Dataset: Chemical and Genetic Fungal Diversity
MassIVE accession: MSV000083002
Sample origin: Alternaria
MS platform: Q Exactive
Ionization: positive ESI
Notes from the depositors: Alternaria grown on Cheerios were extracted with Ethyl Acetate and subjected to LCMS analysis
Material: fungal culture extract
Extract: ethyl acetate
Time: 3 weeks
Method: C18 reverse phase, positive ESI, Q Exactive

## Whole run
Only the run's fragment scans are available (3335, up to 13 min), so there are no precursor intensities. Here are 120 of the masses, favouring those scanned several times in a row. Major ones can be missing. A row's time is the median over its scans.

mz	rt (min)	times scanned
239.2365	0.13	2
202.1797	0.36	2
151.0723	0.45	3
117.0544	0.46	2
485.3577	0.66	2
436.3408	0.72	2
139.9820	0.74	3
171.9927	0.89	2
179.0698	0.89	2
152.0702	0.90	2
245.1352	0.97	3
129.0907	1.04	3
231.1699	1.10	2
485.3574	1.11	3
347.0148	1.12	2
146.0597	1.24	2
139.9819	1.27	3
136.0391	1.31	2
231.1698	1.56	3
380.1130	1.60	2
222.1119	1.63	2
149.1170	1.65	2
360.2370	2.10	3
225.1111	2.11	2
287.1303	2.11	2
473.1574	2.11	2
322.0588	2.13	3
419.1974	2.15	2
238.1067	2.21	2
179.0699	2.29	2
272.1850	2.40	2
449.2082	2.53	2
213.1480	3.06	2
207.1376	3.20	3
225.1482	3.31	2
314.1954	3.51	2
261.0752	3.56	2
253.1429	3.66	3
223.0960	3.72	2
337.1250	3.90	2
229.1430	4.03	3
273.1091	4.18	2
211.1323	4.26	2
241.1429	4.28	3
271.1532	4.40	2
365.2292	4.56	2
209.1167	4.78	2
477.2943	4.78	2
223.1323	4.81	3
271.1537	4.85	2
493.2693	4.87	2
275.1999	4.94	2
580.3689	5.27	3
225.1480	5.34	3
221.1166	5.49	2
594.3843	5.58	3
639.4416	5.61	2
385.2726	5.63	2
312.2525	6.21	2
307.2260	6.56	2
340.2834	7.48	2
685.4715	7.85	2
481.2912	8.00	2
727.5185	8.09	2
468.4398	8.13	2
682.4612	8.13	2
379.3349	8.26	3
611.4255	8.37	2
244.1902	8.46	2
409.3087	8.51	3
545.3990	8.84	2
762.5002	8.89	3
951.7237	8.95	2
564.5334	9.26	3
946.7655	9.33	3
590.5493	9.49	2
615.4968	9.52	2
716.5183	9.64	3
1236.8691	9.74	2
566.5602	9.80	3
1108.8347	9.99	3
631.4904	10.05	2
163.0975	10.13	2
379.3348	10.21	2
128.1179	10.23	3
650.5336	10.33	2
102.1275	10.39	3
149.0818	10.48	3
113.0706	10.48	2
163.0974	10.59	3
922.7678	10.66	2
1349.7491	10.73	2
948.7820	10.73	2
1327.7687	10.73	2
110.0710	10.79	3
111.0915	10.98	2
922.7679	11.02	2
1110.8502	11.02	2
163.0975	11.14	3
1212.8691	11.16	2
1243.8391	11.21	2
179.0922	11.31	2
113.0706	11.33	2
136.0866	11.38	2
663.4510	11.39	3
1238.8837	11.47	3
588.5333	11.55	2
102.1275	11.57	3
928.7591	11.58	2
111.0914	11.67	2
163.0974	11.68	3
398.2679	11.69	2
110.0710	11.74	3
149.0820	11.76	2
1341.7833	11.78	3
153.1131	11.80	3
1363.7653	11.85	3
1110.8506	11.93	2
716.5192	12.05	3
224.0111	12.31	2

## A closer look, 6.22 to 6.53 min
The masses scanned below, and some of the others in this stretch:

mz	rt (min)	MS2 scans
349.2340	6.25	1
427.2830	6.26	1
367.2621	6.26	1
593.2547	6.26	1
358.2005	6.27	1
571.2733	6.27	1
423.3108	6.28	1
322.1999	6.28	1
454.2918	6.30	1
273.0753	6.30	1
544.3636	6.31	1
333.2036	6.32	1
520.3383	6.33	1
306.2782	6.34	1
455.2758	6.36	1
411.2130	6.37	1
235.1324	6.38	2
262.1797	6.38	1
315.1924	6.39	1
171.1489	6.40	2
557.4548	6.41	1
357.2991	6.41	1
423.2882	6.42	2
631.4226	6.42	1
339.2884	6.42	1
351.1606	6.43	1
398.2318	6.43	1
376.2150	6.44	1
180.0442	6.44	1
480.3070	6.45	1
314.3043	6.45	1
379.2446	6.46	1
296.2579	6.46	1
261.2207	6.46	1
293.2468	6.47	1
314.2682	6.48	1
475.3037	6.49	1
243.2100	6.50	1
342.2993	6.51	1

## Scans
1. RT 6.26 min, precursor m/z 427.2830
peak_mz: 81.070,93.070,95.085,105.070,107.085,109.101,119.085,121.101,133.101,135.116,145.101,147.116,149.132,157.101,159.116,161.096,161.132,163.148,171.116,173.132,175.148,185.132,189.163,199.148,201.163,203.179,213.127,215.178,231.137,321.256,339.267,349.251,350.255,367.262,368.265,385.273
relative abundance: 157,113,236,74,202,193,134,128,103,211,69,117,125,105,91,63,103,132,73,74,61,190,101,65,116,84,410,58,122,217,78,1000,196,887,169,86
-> Composition C27H39O4+; not identified further. Confidence 0.99.
Peak formulas, by exact mass: 385.273: C25H37O3+ | 367.262: C25H35O2+ | 349.251: C25H33O+ | 339.267: C24H35O+ | 321.256: C24H33+ | 231.137: C15H19O2+ | 215.178: C16H23+ | 213.127: C15H17O+ | 203.179: C15H23+ | 201.163: C15H21+ | 199.148: C15H19+ | 189.163: C14H21+ | 185.132: C14H17+ | 175.148: C13H19+ | 173.132: C13H17+ | 171.116: C13H15+ | 163.148: C12H19+ | 161.132: C12H17+ | 161.096: C11H13O+ | 159.116: C12H15+ | 157.101: C12H13+ | 149.132: C11H17+ | 147.116: C11H15+ | 145.101: C11H13+ | 135.116: C10H15+ | 133.101: C10H13+ | 121.101: C9H13+ | 119.085: C9H11+ | 109.101: C8H13+ | 107.085: C8H11+ | 105.070: C8H9+ | 95.085: C7H11+ | 93.070: C7H9+ | 81.070: C6H9+

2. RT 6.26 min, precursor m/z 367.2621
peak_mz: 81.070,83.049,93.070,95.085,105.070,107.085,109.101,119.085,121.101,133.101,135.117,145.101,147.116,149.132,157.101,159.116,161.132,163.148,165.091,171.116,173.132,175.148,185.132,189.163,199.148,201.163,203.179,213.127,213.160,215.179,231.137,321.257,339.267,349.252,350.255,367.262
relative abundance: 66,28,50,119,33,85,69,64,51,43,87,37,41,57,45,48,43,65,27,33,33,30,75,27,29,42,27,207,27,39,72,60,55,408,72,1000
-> Composition C25H35O2+; not identified further. Confidence 1.00.
Peak formulas, by exact mass: 367.262: precursor | 349.252: C25H33O+ | 339.267: C24H35O+ | 321.257: C24H33+ | 231.137: C15H19O2+ | 215.179: C16H23+ | 213.127: C15H17O+ | 203.179: C15H23+ | 201.163: C15H21+ | 199.148: C15H19+ | 189.163: C14H21+ | 185.132: C14H17+ | 175.148: C13H19+ | 173.132: C13H17+ | 171.116: C13H15+ | 165.091: C10H13O2+ | 163.148: C12H19+ | 161.132: C12H17+ | 159.116: C12H15+ | 157.101: C12H13+ | 149.132: C11H17+ | 147.116: C11H15+ | 145.101: C11H13+ | 135.117: C10H15+ | 133.101: C10H13+ | 121.101: C9H13+ | 119.085: C9H11+ | 109.101: C8H13+ | 107.085: C8H11+ | 105.070: C8H9+ | 95.085: C7H11+ | 93.070: C7H9+ | 83.049: C5H7O+ | 81.070: C6H9+

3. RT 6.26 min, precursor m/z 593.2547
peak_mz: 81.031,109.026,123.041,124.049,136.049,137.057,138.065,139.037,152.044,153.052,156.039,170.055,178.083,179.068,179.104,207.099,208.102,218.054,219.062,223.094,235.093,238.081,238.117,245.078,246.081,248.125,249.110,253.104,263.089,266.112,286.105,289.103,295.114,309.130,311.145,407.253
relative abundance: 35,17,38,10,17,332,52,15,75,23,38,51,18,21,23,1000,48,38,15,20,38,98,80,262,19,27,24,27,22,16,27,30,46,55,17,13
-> Best ion formula, uncertain: C28H42NaO12+. Confidence 0.66.
Peak formulas, by exact mass: 309.130: C14H22NaO6+ | 295.114: C13H20NaO6+ | 245.078: C12H14NaO4+ | 207.099: C10H16NaO3+ | 137.057: C6H10NaO2+

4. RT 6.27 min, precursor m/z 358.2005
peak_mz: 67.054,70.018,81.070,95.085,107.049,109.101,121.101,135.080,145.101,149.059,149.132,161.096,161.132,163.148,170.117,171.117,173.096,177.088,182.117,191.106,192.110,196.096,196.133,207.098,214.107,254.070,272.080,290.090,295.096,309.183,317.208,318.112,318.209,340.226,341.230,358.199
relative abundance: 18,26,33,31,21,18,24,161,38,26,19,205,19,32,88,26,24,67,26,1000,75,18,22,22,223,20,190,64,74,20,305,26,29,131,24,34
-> Composition C21H28NO4+; not identified further. Confidence 1.00. Likely class: Benzene and substituted derivatives.
Peak formulas, by exact mass: 358.199: precursor | 214.107: C10H16NO4+ | 191.106: C12H15O2+ | 170.117: C9H16NO2+ | 161.096: C11H13O+ | 135.080: C9H11O+

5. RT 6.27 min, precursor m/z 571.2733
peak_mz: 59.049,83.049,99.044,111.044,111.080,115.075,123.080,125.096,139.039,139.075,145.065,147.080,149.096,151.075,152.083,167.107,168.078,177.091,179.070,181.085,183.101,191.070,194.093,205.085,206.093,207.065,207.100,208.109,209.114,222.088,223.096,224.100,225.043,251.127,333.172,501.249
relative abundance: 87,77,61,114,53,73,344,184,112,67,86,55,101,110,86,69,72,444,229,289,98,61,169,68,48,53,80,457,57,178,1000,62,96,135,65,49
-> Best ion formula, uncertain: C28H43O12+. Confidence 0.83.
Peak formulas, by exact mass: 251.127: C14H19O4+ | 223.096: C12H15O4+ | 222.088: C12H14O4+• | 208.109: C12H16O3+• | 207.100: C12H15O3+ | 207.065: C11H11O4+ | 205.085: C12H13O3+ | 194.093: C11H14O3+• | 191.070: C11H11O3+ | 183.101: C10H15O3+ | 181.085: C10H13O3+ | 179.070: C10H11O3+ | 177.091: C11H13O2+ | 167.107: C10H15O2+ | 151.075: C9H11O2+ | 149.096: C10H13O+ | 147.080: C10H11O+ | 145.065: C10H9O+ | 139.075: C8H11O2+ | 139.039: C7H7O3+ | 125.096: C8H13O+ | 123.080: C8H11O+ | 115.075: C6H11O2+ | 111.080: C7H11O+ | 111.044: C6H7O2+ | 99.044: C5H7O2+ | 83.049: C5H7O+ | 59.049: C3H7O+
Ranked candidates for C28H42O12 [M+H]+: CCC(O)(Cc1cc(OC)c(OC)c(OC)c1)C(O)C(O)(Cc1cc(OC)c(OC)c(OC)c1)C(O)C(O)CO: 0.08 | CCC(O)(Cc1cc(OC)cc(OC)c1OC)C(O)C(O)(Cc1cc(OC)cc(OC)c1OC)C(O)C(O)CO: 0.04 | none of these: 0.88

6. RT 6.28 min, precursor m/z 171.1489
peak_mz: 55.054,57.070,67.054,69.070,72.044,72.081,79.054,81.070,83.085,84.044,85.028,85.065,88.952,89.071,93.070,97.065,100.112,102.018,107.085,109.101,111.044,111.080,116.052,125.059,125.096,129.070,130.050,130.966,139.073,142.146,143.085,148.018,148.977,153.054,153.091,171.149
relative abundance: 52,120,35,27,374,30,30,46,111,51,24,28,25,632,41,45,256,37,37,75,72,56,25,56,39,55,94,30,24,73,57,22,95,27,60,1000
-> Likely formula C9H18N2O ([M+H]+, ion C9H19N2O+). Confidence 0.92.
Peak formulas, by exact mass: 171.149: precursor | 125.096: C8H13O+ | 111.080: C7H11O+ | 109.101: C8H13+ | 107.085: C8H11+ | 100.112: C6H14N+ | 97.065: C6H9O+ | 93.070: C7H9+ | 89.071: C3H9N2O+ | 85.065: C5H9O+ | 84.044: C4H6NO+ | 83.085: C6H11+ | 81.070: C6H9+ | 79.054: C6H7+ | 72.081: C4H10N+ | 72.044: C3H6NO+ | 69.070: C5H9+ | 67.054: C5H7+ | 57.070: C4H9+ | 55.054: C4H7+

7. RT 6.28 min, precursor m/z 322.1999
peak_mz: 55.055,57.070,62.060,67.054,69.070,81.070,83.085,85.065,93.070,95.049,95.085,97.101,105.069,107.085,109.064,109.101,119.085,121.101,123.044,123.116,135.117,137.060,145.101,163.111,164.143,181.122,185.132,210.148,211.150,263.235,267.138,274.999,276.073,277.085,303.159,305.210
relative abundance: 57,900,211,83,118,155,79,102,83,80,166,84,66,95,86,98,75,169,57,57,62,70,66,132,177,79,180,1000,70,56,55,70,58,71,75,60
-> Composition C18H28NO4+; not identified further. Confidence 0.97.
Peak formulas, by exact mass: 210.148: C12H20NO2+ | 185.132: C14H17+ | 181.122: C11H17O2+ | 164.143: C11H18N+ | 163.111: C11H15O+ | 145.101: C11H13+ | 137.060: C8H9O2+ | 135.117: C10H15+ | 123.116: C9H15+ | 123.044: C7H7O2+ | 121.101: C9H13+ | 119.085: C9H11+ | 109.101: C8H13+ | 109.064: C7H9O+ | 107.085: C8H11+ | 105.069: C8H9+ | 97.101: C7H13+ | 95.085: C7H11+ | 95.049: C6H7O+ | 93.070: C7H9+ | 85.065: C5H9O+ | 83.085: C6H11+ | 81.070: C6H9+ | 69.070: C5H9+ | 67.054: C5H7+ | 57.070: C4H9+ | 55.055: C4H7+

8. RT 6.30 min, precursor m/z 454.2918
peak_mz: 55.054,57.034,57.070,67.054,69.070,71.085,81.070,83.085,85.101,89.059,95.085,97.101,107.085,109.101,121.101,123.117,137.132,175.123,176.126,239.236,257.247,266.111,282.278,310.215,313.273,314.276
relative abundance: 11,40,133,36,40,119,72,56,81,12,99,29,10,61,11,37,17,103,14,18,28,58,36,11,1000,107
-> Lipid: LPE 16:0 (C21H44NO7P, [M+H]+). Branching and the place of the chain on the backbone are not determined.
Peak formulas, by exact mass: 313.273: C19H37O3+ | 109.101: C8H13+ | 95.085: C7H11+ | 85.101: C6H13+ | 83.085: C6H11+ | 81.070: C6H9+ | 71.085: C5H11+ | 69.070: C5H9+ | 57.070: C4H9+ | 57.034: C3H5O+

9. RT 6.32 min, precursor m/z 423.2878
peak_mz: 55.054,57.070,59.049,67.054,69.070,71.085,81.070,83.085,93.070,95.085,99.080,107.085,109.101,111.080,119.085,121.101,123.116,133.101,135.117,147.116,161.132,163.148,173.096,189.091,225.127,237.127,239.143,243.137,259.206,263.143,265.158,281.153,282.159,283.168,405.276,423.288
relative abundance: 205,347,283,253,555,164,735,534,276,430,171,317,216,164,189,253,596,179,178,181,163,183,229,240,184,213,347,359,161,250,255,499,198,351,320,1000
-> Composition C28H39O3+; not identified further. Confidence 1.00.
Peak formulas, by exact mass: 423.288: precursor | 283.168: C19H23O2+ | 281.153: C19H21O2+ | 265.158: C19H21O+ | 263.143: C19H19O+ | 259.206: C18H27O+ | 243.137: C16H19O2+ | 239.143: C17H19O+ | 237.127: C17H17O+ | 225.127: C16H17O+ | 189.091: C12H13O2+ | 173.096: C12H13O+ | 163.148: C12H19+ | 161.132: C12H17+ | 147.116: C11H15+ | 135.117: C10H15+ | 133.101: C10H13+ | 123.116: C9H15+ | 121.101: C9H13+ | 119.085: C9H11+ | 111.080: C7H11O+ | 109.101: C8H13+ | 107.085: C8H11+ | 99.080: C6H11O+ | 95.085: C7H11+ | 93.070: C7H9+ | 83.085: C6H11+ | 81.070: C6H9+ | 71.085: C5H11+ | 69.070: C5H9+ | 67.054: C5H7+ | 59.049: C3H7O+ | 57.070: C4H9+ | 55.054: C4H7+

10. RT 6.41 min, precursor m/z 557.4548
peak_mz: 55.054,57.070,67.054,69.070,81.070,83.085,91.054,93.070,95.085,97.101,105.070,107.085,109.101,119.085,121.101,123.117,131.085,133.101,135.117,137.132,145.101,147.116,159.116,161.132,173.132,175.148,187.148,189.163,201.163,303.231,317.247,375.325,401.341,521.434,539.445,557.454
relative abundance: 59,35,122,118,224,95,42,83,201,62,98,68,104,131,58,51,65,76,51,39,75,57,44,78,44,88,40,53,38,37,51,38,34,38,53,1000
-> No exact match. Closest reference: DG 36:6 ([M+H]+ 613.4827), shifted by -56.0262 (-C3H4O). Ion C36H61O4+, neutral C36H60O4. The scaffold is a hypothesis.
Peak formulas, by exact mass: 557.454: precursor | 201.163: C15H21+ | 189.163: C14H21+ | 187.148: C14H19+ | 175.148: C13H19+ | 173.132: C13H17+ | 161.132: C12H17+ | 159.116: C12H15+ | 147.116: C11H15+ | 145.101: C11H13+ | 137.132: C10H17+ | 135.117: C10H15+ | 133.101: C10H13+ | 131.085: C10H11+ | 123.117: C9H15+ | 121.101: C9H13+ | 119.085: C9H11+ | 109.101: C8H13+ | 107.085: C8H11+ | 105.070: C8H9+ | 97.101: C7H13+ | 95.085: C7H11+ | 93.070: C7H9+ | 91.054: C7H7+ | 83.085: C6H11+ | 81.070: C6H9+ | 69.070: C5H9+ | 67.054: C5H7+ | 57.070: C4H9+ | 55.054: C4H7+

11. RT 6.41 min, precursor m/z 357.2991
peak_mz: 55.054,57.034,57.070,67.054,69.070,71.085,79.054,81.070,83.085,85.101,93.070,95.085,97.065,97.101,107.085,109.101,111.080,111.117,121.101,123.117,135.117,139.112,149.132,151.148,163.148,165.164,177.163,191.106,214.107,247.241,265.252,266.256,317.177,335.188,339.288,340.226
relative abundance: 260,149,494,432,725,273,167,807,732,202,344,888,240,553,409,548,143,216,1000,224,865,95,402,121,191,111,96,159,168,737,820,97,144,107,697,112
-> C21H40O4, seen as [M+H]+: MG 18:1.
Peak formulas, by exact mass: 339.288: C21H39O3+ | 265.252: C18H33O+ | 247.241: C18H31+ | 177.163: C13H21+ | 165.164: C12H21+ | 163.148: C12H19+ | 151.148: C11H19+ | 149.132: C11H17+ | 139.112: C9H15O+ | 135.117: C10H15+ | 123.117: C9H15+ | 121.101: C9H13+ | 111.117: C8H15+ | 111.080: C7H11O+ | 109.101: C8H13+ | 107.085: C8H11+ | 97.101: C7H13+ | 97.065: C6H9O+ | 95.085: C7H11+ | 93.070: C7H9+ | 85.101: C6H13+ | 83.085: C6H11+ | 81.070: C6H9+ | 79.054: C6H7+ | 71.085: C5H11+ | 69.070: C5H9+ | 67.054: C5H7+ | 57.070: C4H9+ | 57.034: C3H5O+ | 55.054: C4H7+

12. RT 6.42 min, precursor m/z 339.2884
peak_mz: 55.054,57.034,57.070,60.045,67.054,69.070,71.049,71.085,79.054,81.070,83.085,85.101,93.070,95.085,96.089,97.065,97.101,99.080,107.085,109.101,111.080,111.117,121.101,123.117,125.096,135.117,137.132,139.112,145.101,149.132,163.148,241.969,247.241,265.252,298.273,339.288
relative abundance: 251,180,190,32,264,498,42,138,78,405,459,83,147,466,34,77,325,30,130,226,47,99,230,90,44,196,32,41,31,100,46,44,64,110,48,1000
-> Elutes with scan 11, and the two masses fit one molecule, C21H40O4, as [M+H]+ there and [M+H-H2O]+ here. So this ion is probably C21H39O3+.
Peak formulas, by exact mass: 339.288: precursor | 265.252: C18H33O+ | 247.241: C18H31+ | 163.148: C12H19+ | 149.132: C11H17+ | 145.101: C11H13+ | 139.112: C9H15O+ | 137.132: C10H17+ | 135.117: C10H15+ | 125.096: C8H13O+ | 123.117: C9H15+ | 121.101: C9H13+ | 111.117: C8H15+ | 111.080: C7H11O+ | 109.101: C8H13+ | 107.085: C8H11+ | 99.080: C6H11O+ | 97.101: C7H13+ | 97.065: C6H9O+ | 95.085: C7H11+ | 93.070: C7H9+ | 85.101: C6H13+ | 83.085: C6H11+ | 81.070: C6H9+ | 79.054: C6H7+ | 71.085: C5H11+ | 71.049: C4H7O+ | 69.070: C5H9+ | 67.054: C5H7+ | 57.070: C4H9+ | 57.034: C3H5O+ | 55.054: C4H7+

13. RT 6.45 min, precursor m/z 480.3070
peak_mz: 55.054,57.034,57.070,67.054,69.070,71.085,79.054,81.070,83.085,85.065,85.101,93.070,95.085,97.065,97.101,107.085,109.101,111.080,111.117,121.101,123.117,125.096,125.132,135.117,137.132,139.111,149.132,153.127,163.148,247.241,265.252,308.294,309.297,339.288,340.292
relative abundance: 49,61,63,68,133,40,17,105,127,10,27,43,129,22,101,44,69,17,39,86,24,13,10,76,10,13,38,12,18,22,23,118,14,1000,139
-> Lipid: LPE 18:1 (C23H46NO7P, [M+H]+).
Peak formulas, by exact mass: 339.288: C21H39O3+ | 308.294: C20H38NO+ | 135.117: C10H15+ | 121.101: C9H13+ | 109.101: C8H13+ | 107.085: C8H11+ | 97.101: C7H13+ | 95.085: C7H11+ | 93.070: C7H9+ | 83.085: C6H11+ | 81.070: C6H9+ | 71.085: C5H11+ | 69.070: C5H9+ | 67.054: C5H7+ | 57.070: C4H9+ | 57.034: C3H5O+ | 55.054: C4H7+

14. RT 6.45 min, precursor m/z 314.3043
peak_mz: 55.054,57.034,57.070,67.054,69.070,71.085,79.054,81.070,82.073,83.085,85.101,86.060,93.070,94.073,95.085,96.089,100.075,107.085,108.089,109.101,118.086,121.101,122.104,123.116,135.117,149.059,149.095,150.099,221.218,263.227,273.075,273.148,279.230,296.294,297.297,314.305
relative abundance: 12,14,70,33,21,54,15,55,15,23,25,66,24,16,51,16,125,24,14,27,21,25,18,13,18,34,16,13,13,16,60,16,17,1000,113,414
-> Likely formula C19H39NO2 ([M+H]+, ion C19H40NO2+). Confidence 0.86.
Peak formulas, by exact mass: 314.305: precursor | 296.294: C19H38NO+ | 100.075: C5H10NO+ | 95.085: C7H11+ | 86.060: C4H8NO+ | 81.070: C6H9+ | 71.085: C5H11+ | 57.070: C4H9+

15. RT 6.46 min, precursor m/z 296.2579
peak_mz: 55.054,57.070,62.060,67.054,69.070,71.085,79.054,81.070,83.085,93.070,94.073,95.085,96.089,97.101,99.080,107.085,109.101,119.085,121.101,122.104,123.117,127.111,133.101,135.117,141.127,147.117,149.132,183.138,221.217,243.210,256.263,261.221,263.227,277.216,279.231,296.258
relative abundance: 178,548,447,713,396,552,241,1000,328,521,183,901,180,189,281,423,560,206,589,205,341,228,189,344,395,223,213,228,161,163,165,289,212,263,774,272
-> NAE 16:2, C18H33NO2, [M+H]+; N-acylethanolamine by its class-specific fragments.
Peak formulas, by exact mass: 296.258: precursor | 279.231: C18H31O2+ | 261.221: C18H29O+ | 243.210: C18H27+ | 183.138: C11H19O2+ | 149.132: C11H17+ | 147.117: C11H15+ | 141.127: C9H17O+ | 135.117: C10H15+ | 133.101: C10H13+ | 127.111: C8H15O+ | 123.117: C9H15+ | 121.101: C9H13+ | 119.085: C9H11+ | 109.101: C8H13+ | 107.085: C8H11+ | 99.080: C6H11O+ | 97.101: C7H13+ | 95.085: C7H11+ | 93.070: C7H9+ | 83.085: C6H11+ | 81.070: C6H9+ | 79.054: C6H7+ | 71.085: C5H11+ | 69.070: C5H9+ | 67.054: C5H7+ | 62.060: C2H8NO+ | 57.070: C4H9+ | 55.054: C4H7+

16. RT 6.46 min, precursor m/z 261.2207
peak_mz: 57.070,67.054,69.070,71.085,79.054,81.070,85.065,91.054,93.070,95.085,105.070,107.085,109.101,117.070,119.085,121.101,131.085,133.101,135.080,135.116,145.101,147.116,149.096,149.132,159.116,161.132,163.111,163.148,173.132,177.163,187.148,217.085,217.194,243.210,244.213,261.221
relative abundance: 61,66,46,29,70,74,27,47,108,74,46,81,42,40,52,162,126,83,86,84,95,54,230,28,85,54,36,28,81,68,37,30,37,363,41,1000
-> Composition C18H29O+; not identified further. Confidence 1.00.
Peak formulas, by exact mass: 261.221: precursor | 243.210: C18H27+ | 217.194: C16H25+ | 187.148: C14H19+ | 177.163: C13H21+ | 173.132: C13H17+ | 163.148: C12H19+ | 163.111: C11H15O+ | 161.132: C12H17+ | 159.116: C12H15+ | 149.132: C11H17+ | 149.096: C10H13O+ | 147.116: C11H15+ | 145.101: C11H13+ | 135.116: C10H15+ | 135.080: C9H11O+ | 133.101: C10H13+ | 131.085: C10H11+ | 121.101: C9H13+ | 119.085: C9H11+ | 117.070: C9H9+ | 109.101: C8H13+ | 107.085: C8H11+ | 105.070: C8H9+ | 95.085: C7H11+ | 93.070: C7H9+ | 91.054: C7H7+ | 85.065: C5H9O+ | 81.070: C6H9+ | 79.054: C6H7+ | 71.085: C5H11+ | 69.070: C5H9+ | 67.054: C5H7+ | 57.070: C4H9+

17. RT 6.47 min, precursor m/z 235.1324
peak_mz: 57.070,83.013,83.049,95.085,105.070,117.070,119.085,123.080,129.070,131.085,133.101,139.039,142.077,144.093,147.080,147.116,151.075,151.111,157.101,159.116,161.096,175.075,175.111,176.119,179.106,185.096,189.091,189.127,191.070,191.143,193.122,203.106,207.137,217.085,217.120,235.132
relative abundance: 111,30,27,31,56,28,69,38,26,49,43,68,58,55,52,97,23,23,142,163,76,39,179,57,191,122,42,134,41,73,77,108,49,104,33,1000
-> Composition C14H19O3+; not identified further. Confidence 1.00.
Peak formulas, by exact mass: 235.132: precursor | 207.137: C13H19O2+ | 203.106: C13H15O2+ | 193.122: C12H17O2+ | 191.143: C13H19O+ | 191.070: C11H11O3+ | 189.127: C13H17O+ | 189.091: C12H13O2+ | 185.096: C13H13O+ | 179.106: C11H15O2+ | 176.119: C12H16O+• | 175.111: C12H15O+ | 175.075: C11H11O2+ | 161.096: C11H13O+ | 159.116: C12H15+ | 157.101: C12H13+ | 151.111: C10H15O+ | 151.075: C9H11O2+ | 147.116: C11H15+ | 147.080: C10H11O+ | 144.093: C11H12+• | 142.077: C11H10+• | 139.039: C7H7O3+ | 133.101: C10H13+ | 131.085: C10H11+ | 129.070: C10H9+ | 123.080: C8H11O+ | 119.085: C9H11+ | 117.070: C9H9+ | 105.070: C8H9+ | 95.085: C7H11+ | 83.049: C5H7O+ | 83.013: C4H3O2+ | 57.070: C4H9+

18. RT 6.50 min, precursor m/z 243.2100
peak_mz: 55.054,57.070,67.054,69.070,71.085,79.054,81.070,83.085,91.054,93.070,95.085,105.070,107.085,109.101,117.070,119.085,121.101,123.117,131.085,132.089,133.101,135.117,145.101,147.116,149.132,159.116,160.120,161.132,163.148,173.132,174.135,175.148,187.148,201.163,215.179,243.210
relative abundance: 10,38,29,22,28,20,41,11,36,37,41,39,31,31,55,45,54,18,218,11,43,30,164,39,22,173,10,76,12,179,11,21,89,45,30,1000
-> Composition C18H27+; not identified further. Confidence 1.00.
Peak formulas, by exact mass: 243.210: precursor | 215.179: C16H23+ | 201.163: C15H21+ | 187.148: C14H19+ | 175.148: C13H19+ | 173.132: C13H17+ | 163.148: C12H19+ | 161.132: C12H17+ | 159.116: C12H15+ | 149.132: C11H17+ | 147.116: C11H15+ | 145.101: C11H13+ | 135.117: C10H15+ | 133.101: C10H13+ | 131.085: C10H11+ | 123.117: C9H15+ | 121.101: C9H13+ | 119.085: C9H11+ | 117.070: C9H9+ | 109.101: C8H13+ | 107.085: C8H11+ | 105.070: C8H9+ | 95.085: C7H11+ | 93.070: C7H9+ | 91.054: C7H7+ | 83.085: C6H11+ | 81.070: C6H9+ | 79.054: C6H7+ | 71.085: C5H11+ | 69.070: C5H9+ | 67.054: C5H7+ | 57.070: C4H9+ | 55.054: C4H7+

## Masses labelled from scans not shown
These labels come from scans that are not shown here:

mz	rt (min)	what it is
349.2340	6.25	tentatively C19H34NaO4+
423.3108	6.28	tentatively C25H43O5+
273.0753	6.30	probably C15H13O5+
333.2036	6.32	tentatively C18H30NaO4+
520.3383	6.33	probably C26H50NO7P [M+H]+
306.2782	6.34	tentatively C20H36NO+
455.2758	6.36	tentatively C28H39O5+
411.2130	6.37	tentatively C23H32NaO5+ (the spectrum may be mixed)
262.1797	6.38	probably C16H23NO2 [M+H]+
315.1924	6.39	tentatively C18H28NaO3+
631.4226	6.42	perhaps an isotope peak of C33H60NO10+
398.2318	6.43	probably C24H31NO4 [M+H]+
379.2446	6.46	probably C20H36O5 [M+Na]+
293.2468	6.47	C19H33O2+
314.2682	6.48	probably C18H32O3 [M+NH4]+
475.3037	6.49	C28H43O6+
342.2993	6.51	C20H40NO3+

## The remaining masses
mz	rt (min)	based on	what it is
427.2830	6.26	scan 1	C27H39O4+
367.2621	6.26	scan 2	C25H35O2+
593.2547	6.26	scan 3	tentatively C28H42NaO12+
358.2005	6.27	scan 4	C21H28NO4+
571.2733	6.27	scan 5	tentatively C28H43O12+
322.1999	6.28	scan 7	C18H28NO4+
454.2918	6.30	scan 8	LPE 16:0, C21H44NO7P [M+H]+
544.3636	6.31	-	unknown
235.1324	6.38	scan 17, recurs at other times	C14H19O3+ (perhaps background, or a peak's tail)
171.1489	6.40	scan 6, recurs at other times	probably C9H18N2O [M+H]+ (perhaps background, or a peak's tail)
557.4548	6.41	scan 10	probably C36H60O4 [M+H]+
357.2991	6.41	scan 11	putatively MG 18:1, C21H40O4 [M+H]+
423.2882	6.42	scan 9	C28H39O3+
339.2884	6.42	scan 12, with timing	probably [M+H-H2O]+ of the molecule that gives 357.2991 (putatively MG 18:1)
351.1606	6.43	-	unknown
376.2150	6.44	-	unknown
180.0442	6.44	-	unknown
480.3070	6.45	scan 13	LPE 18:1, C23H46NO7P [M+H]+
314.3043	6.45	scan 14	probably C19H39NO2 [M+H]+
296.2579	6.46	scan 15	NAE 16:2, C18H33NO2 [M+H]+
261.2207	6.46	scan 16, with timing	probably [M+H-2H2O]+ of the molecule that gives 314.2682 (C18H32O3)
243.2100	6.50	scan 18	C18H27+

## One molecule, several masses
- At 6.41 min, 2 masses probably come from one molecule, putatively MG 18:1 (C21H40O4): 357.2991 [M+H]+ and 339.2884 [M+H-H2O]+.
- At 6.48 min, 2 masses probably come from one molecule, C18H32O3: 314.2682 [M+NH4]+ and 261.2207 [M+H-2H2O]+.